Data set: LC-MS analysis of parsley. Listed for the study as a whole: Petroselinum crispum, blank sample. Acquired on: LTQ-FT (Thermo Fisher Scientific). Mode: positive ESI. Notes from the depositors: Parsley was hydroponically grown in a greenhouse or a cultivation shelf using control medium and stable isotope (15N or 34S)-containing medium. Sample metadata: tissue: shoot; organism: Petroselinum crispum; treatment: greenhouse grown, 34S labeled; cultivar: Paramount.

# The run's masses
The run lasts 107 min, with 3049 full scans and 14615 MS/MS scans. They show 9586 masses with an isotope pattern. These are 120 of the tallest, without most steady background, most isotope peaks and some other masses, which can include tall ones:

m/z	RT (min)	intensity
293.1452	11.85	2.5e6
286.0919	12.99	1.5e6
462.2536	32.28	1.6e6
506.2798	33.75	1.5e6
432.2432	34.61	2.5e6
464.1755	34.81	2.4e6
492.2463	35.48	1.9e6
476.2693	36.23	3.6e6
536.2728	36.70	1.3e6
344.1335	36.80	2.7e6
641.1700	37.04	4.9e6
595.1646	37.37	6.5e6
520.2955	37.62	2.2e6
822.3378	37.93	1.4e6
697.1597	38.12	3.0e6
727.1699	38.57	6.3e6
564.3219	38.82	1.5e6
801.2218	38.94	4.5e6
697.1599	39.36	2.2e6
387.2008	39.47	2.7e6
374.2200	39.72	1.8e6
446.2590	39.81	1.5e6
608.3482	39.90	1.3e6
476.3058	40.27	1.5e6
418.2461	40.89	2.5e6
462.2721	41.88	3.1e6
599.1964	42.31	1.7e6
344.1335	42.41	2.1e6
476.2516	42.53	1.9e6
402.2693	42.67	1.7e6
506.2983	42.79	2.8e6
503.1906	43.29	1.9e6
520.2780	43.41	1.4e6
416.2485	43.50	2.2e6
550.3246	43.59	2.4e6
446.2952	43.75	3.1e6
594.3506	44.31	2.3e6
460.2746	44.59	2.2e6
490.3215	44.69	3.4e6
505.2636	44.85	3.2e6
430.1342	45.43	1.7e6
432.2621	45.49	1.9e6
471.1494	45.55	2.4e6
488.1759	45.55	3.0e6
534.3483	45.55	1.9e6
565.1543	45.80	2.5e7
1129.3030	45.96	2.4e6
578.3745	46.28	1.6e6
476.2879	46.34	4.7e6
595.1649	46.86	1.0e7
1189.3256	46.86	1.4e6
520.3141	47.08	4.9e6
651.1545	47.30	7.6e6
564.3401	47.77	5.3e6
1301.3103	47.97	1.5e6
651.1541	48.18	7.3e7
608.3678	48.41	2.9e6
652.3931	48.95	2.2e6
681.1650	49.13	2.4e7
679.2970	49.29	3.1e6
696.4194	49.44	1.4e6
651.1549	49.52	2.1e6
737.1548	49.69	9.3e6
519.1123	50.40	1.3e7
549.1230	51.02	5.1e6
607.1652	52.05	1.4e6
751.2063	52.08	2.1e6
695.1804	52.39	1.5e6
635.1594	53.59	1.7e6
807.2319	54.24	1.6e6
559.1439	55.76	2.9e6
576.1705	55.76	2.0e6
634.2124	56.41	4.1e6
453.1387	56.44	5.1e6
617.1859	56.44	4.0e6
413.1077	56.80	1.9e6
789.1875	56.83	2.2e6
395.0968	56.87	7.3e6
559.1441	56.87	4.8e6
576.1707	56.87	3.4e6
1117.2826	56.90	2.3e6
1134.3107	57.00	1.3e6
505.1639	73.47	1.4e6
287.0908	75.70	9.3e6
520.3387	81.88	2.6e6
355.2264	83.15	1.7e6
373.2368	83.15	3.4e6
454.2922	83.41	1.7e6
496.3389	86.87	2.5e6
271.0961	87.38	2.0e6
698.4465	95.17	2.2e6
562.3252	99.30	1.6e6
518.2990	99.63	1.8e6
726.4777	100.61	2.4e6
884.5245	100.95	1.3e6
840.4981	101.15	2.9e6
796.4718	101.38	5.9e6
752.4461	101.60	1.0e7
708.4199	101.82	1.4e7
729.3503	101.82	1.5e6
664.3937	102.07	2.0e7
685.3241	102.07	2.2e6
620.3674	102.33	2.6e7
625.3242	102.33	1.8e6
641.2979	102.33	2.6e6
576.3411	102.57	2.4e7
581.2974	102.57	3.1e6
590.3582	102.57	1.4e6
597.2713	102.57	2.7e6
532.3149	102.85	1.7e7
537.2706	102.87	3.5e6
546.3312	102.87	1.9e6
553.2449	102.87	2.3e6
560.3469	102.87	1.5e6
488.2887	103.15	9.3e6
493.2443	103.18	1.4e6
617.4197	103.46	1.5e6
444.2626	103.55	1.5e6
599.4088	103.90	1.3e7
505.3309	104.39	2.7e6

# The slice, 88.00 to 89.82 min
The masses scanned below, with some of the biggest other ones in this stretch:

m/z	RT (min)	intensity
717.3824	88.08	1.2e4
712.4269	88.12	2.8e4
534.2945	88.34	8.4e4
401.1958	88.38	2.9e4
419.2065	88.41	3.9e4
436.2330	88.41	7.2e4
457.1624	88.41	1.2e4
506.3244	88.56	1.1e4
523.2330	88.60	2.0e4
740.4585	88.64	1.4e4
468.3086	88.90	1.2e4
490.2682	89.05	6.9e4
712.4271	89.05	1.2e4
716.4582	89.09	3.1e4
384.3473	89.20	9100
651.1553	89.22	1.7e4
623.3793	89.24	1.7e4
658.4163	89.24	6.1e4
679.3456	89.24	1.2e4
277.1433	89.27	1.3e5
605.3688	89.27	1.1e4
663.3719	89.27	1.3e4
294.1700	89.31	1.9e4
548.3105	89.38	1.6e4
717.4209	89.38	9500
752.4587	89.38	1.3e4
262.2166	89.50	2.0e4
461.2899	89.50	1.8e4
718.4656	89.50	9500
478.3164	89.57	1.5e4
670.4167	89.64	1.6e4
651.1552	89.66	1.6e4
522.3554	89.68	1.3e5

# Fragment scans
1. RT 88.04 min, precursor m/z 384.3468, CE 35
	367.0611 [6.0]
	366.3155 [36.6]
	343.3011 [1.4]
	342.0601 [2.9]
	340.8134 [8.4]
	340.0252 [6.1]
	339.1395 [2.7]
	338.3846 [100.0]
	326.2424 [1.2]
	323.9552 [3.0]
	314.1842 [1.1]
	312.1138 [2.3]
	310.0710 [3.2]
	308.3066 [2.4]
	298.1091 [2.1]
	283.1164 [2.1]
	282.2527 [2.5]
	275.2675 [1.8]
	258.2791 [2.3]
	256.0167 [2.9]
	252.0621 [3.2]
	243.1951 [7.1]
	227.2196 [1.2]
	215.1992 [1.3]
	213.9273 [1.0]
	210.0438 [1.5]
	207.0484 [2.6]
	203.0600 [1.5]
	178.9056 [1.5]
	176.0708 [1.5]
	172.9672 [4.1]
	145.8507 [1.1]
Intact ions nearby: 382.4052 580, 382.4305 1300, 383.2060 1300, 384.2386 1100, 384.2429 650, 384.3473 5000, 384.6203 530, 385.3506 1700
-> Tentative composition C23H46NO3+. Some main peaks are unassigned, so the spectrum may be mixed.

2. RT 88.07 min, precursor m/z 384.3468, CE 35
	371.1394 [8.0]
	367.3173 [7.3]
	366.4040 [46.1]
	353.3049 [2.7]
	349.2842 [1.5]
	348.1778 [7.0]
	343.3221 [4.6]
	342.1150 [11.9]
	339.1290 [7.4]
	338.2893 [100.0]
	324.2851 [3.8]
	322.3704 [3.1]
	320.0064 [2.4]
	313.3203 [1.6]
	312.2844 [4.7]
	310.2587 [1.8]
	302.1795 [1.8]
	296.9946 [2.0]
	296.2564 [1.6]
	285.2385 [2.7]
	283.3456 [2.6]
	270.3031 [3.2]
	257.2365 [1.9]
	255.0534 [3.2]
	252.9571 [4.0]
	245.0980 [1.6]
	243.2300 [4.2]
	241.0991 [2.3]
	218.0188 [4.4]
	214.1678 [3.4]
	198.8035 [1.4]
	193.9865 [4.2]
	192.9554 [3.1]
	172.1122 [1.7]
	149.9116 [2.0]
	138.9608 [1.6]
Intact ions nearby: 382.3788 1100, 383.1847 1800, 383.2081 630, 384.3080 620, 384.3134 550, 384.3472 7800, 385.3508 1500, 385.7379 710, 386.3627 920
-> Tentative composition C23H46NO3+. Some main peaks are unassigned, so the spectrum may be mixed.

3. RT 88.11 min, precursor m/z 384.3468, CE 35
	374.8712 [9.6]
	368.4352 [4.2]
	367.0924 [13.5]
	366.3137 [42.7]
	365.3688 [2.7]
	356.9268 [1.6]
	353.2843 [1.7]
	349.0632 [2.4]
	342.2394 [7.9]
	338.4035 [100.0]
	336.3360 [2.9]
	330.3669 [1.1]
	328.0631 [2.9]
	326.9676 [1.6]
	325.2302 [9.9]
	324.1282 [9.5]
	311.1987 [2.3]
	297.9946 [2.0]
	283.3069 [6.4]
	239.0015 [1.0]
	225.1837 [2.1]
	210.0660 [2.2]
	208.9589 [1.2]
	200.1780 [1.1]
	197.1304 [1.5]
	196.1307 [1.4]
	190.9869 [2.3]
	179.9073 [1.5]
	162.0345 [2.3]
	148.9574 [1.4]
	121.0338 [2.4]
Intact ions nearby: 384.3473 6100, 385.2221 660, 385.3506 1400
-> Tentative composition C23H46NO3+. Some main peaks are unassigned, so the spectrum may be mixed.

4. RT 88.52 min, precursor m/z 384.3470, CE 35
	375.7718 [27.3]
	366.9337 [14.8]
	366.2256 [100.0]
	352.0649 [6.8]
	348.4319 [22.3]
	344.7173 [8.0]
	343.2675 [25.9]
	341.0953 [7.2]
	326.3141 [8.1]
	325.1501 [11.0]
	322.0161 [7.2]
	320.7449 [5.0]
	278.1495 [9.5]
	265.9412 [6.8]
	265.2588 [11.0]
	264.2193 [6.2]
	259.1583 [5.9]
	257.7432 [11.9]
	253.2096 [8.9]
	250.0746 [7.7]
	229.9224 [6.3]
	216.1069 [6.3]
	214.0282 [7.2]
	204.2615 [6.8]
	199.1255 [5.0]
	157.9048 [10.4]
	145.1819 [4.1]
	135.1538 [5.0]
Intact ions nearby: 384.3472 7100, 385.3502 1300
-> Tentative composition C23H46NO3+. This scan alone may not settle the call. Some main peaks are unassigned, so the spectrum may be mixed.

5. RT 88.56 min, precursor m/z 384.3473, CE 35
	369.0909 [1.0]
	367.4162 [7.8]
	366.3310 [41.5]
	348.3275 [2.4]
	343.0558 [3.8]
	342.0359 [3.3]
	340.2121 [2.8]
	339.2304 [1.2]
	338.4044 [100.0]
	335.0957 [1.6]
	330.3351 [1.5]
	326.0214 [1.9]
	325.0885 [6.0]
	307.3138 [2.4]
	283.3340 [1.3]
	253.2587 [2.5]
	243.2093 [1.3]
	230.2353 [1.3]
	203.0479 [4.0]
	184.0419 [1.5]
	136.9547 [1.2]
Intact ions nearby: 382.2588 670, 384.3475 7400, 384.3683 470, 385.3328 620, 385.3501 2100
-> Tentative composition C23H46NO3+. Some main peaks are unassigned, so the spectrum may be mixed.

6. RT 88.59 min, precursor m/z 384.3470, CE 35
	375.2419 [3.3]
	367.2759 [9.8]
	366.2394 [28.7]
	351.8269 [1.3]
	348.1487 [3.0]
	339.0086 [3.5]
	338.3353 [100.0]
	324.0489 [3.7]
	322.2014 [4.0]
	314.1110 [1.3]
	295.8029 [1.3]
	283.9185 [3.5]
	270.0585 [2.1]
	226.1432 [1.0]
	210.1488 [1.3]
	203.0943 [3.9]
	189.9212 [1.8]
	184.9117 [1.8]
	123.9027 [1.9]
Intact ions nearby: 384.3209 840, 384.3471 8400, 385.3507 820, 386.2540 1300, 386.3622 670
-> Tentative composition C23H46NO3+. Some main peaks are unassigned, so the spectrum may be mixed.

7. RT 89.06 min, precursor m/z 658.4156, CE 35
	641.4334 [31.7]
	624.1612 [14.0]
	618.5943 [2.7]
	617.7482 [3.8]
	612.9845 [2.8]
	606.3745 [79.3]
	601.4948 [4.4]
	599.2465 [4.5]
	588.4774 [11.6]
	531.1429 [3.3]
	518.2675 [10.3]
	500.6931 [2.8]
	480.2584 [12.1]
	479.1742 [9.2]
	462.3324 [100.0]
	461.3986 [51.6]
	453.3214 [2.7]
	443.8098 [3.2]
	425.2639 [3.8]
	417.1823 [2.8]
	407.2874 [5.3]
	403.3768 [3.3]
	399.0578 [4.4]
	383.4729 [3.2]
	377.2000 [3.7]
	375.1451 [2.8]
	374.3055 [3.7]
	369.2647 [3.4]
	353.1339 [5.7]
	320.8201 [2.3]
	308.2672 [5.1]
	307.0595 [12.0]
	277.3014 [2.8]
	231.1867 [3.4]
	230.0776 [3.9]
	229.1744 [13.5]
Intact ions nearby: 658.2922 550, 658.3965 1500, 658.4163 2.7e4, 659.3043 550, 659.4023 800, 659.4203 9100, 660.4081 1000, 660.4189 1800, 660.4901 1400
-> Candidate ion formulas, none certain: C34H60NO11+ 0.50. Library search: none.

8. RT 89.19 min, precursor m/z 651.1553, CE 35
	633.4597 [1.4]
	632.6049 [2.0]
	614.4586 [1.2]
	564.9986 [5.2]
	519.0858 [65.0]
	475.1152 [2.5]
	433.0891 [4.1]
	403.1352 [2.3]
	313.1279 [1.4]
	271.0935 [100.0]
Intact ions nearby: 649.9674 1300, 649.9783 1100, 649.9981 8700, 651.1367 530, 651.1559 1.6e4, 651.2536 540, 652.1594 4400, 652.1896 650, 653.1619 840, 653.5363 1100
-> The ion is C29H31O17+. This scan alone may not settle the call. Some main peaks are unassigned, so the spectrum may be mixed.

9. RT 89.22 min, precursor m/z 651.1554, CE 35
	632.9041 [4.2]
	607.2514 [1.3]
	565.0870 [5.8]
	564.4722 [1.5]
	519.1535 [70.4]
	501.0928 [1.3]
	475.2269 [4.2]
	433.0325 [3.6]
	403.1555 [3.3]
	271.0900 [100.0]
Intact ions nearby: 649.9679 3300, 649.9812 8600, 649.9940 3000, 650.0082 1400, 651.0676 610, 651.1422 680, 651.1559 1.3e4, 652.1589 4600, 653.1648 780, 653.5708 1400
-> The ion is C29H31O17+. This scan alone may not settle the call. Some main peaks are unassigned, so the spectrum may be mixed.

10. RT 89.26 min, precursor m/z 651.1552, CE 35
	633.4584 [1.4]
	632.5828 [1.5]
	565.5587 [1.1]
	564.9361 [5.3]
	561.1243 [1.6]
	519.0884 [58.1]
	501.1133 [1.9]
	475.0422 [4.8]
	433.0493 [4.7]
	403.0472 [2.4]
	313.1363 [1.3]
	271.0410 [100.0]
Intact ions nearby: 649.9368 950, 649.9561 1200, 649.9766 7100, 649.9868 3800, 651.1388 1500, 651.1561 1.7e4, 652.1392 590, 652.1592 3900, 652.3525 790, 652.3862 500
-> The ion is C29H31O17+. This scan alone may not settle the call.

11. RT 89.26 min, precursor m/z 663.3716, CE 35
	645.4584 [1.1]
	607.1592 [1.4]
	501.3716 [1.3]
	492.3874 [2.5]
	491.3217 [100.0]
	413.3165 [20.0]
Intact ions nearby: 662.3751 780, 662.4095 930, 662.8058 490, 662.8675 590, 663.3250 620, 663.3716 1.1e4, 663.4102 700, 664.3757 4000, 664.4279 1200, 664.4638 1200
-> Candidate ion formulas, none certain: C30H56N4O10P+ 0.16. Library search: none.

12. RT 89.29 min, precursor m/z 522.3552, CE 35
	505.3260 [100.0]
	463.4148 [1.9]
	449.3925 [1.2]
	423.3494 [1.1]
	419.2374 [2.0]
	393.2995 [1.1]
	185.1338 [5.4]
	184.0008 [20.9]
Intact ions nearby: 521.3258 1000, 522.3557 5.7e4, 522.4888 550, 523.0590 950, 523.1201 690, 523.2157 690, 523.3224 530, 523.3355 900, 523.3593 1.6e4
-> Candidate ion formulas, none certain: C28H48N3O6+ 0.14. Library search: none.

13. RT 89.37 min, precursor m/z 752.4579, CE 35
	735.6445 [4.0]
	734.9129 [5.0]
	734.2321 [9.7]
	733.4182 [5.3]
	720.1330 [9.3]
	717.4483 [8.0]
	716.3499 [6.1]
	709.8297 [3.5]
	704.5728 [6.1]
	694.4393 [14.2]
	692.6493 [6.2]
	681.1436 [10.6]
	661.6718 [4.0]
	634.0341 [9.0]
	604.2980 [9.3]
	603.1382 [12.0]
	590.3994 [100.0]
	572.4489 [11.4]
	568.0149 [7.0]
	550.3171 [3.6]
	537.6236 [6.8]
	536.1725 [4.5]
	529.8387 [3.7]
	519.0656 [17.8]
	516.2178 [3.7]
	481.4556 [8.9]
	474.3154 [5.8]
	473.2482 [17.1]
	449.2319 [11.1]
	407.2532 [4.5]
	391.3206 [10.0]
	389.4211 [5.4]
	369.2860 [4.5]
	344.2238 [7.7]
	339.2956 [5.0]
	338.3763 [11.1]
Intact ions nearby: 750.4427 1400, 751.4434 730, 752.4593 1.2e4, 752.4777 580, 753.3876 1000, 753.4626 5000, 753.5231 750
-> Tentative composition C40H66NO12+.
Peak formulas, by exact mass:
m/z 590.3994 C38H54O5+•
m/z 572.4489 C39H58NO2+
m/z 391.3206 C25H43O3+

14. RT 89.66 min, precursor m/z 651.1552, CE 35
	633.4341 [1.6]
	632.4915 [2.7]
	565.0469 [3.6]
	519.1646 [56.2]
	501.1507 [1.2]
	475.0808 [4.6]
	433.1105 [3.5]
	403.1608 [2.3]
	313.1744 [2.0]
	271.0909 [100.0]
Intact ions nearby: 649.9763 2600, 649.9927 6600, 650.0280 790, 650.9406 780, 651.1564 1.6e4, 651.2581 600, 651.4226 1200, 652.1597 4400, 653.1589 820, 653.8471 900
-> The ion is C29H31O17+. This scan alone may not settle the call. Some main peaks are unassigned, so the spectrum may be mixed.

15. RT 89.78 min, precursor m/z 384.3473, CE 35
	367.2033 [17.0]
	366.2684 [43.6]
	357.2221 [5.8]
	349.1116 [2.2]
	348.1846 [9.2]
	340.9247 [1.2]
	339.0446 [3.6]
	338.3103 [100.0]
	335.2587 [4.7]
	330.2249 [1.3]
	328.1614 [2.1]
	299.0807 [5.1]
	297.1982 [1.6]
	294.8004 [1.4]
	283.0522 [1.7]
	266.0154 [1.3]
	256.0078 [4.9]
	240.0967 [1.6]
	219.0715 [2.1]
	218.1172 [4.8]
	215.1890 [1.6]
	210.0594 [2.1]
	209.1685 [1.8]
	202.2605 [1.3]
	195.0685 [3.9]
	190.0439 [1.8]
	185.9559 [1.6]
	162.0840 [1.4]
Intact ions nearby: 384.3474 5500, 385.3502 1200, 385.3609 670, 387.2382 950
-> Tentative composition C23H46NO3+. Some main peaks are unassigned, so the spectrum may be mixed.

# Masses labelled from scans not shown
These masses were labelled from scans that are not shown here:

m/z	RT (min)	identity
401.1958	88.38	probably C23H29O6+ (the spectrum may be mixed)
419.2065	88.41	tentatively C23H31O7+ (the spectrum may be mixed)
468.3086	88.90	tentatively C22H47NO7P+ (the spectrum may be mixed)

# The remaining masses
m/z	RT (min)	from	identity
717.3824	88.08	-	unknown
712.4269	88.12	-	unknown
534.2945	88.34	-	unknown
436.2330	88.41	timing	probably [M+NH4]+ of the molecule that gives 419.2065 (tentatively C23H30O7)
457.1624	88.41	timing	probably [M+K]+ of the molecule that gives 419.2065 (tentatively C23H30O7)
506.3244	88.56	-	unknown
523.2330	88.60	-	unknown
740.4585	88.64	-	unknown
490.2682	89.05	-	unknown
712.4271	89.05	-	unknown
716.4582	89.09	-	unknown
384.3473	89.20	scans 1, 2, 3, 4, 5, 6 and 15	tentatively C23H46NO3+ (the spectrum may be mixed)
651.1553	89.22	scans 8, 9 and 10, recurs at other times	probably C29H31O17+ (the spectrum may be mixed) (perhaps background, or a peak's tail)
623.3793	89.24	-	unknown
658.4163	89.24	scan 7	unknown
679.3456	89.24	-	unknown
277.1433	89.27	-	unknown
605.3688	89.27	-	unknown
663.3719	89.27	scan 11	unknown
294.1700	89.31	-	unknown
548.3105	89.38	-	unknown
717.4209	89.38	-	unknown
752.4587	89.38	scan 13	tentatively C40H66NO12+
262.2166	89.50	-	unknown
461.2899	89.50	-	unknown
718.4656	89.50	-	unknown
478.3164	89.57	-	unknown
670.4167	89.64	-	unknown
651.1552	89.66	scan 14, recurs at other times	probably C29H31O17+ (the spectrum may be mixed) (perhaps background, or a peak's tail)
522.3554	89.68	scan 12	unknown

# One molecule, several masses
- At 88.41 min, 3 masses probably come from one molecule, C23H30O7: 419.2065 [M+H]+, 436.2330 [M+NH4]+ and 457.1624 [M+K]+.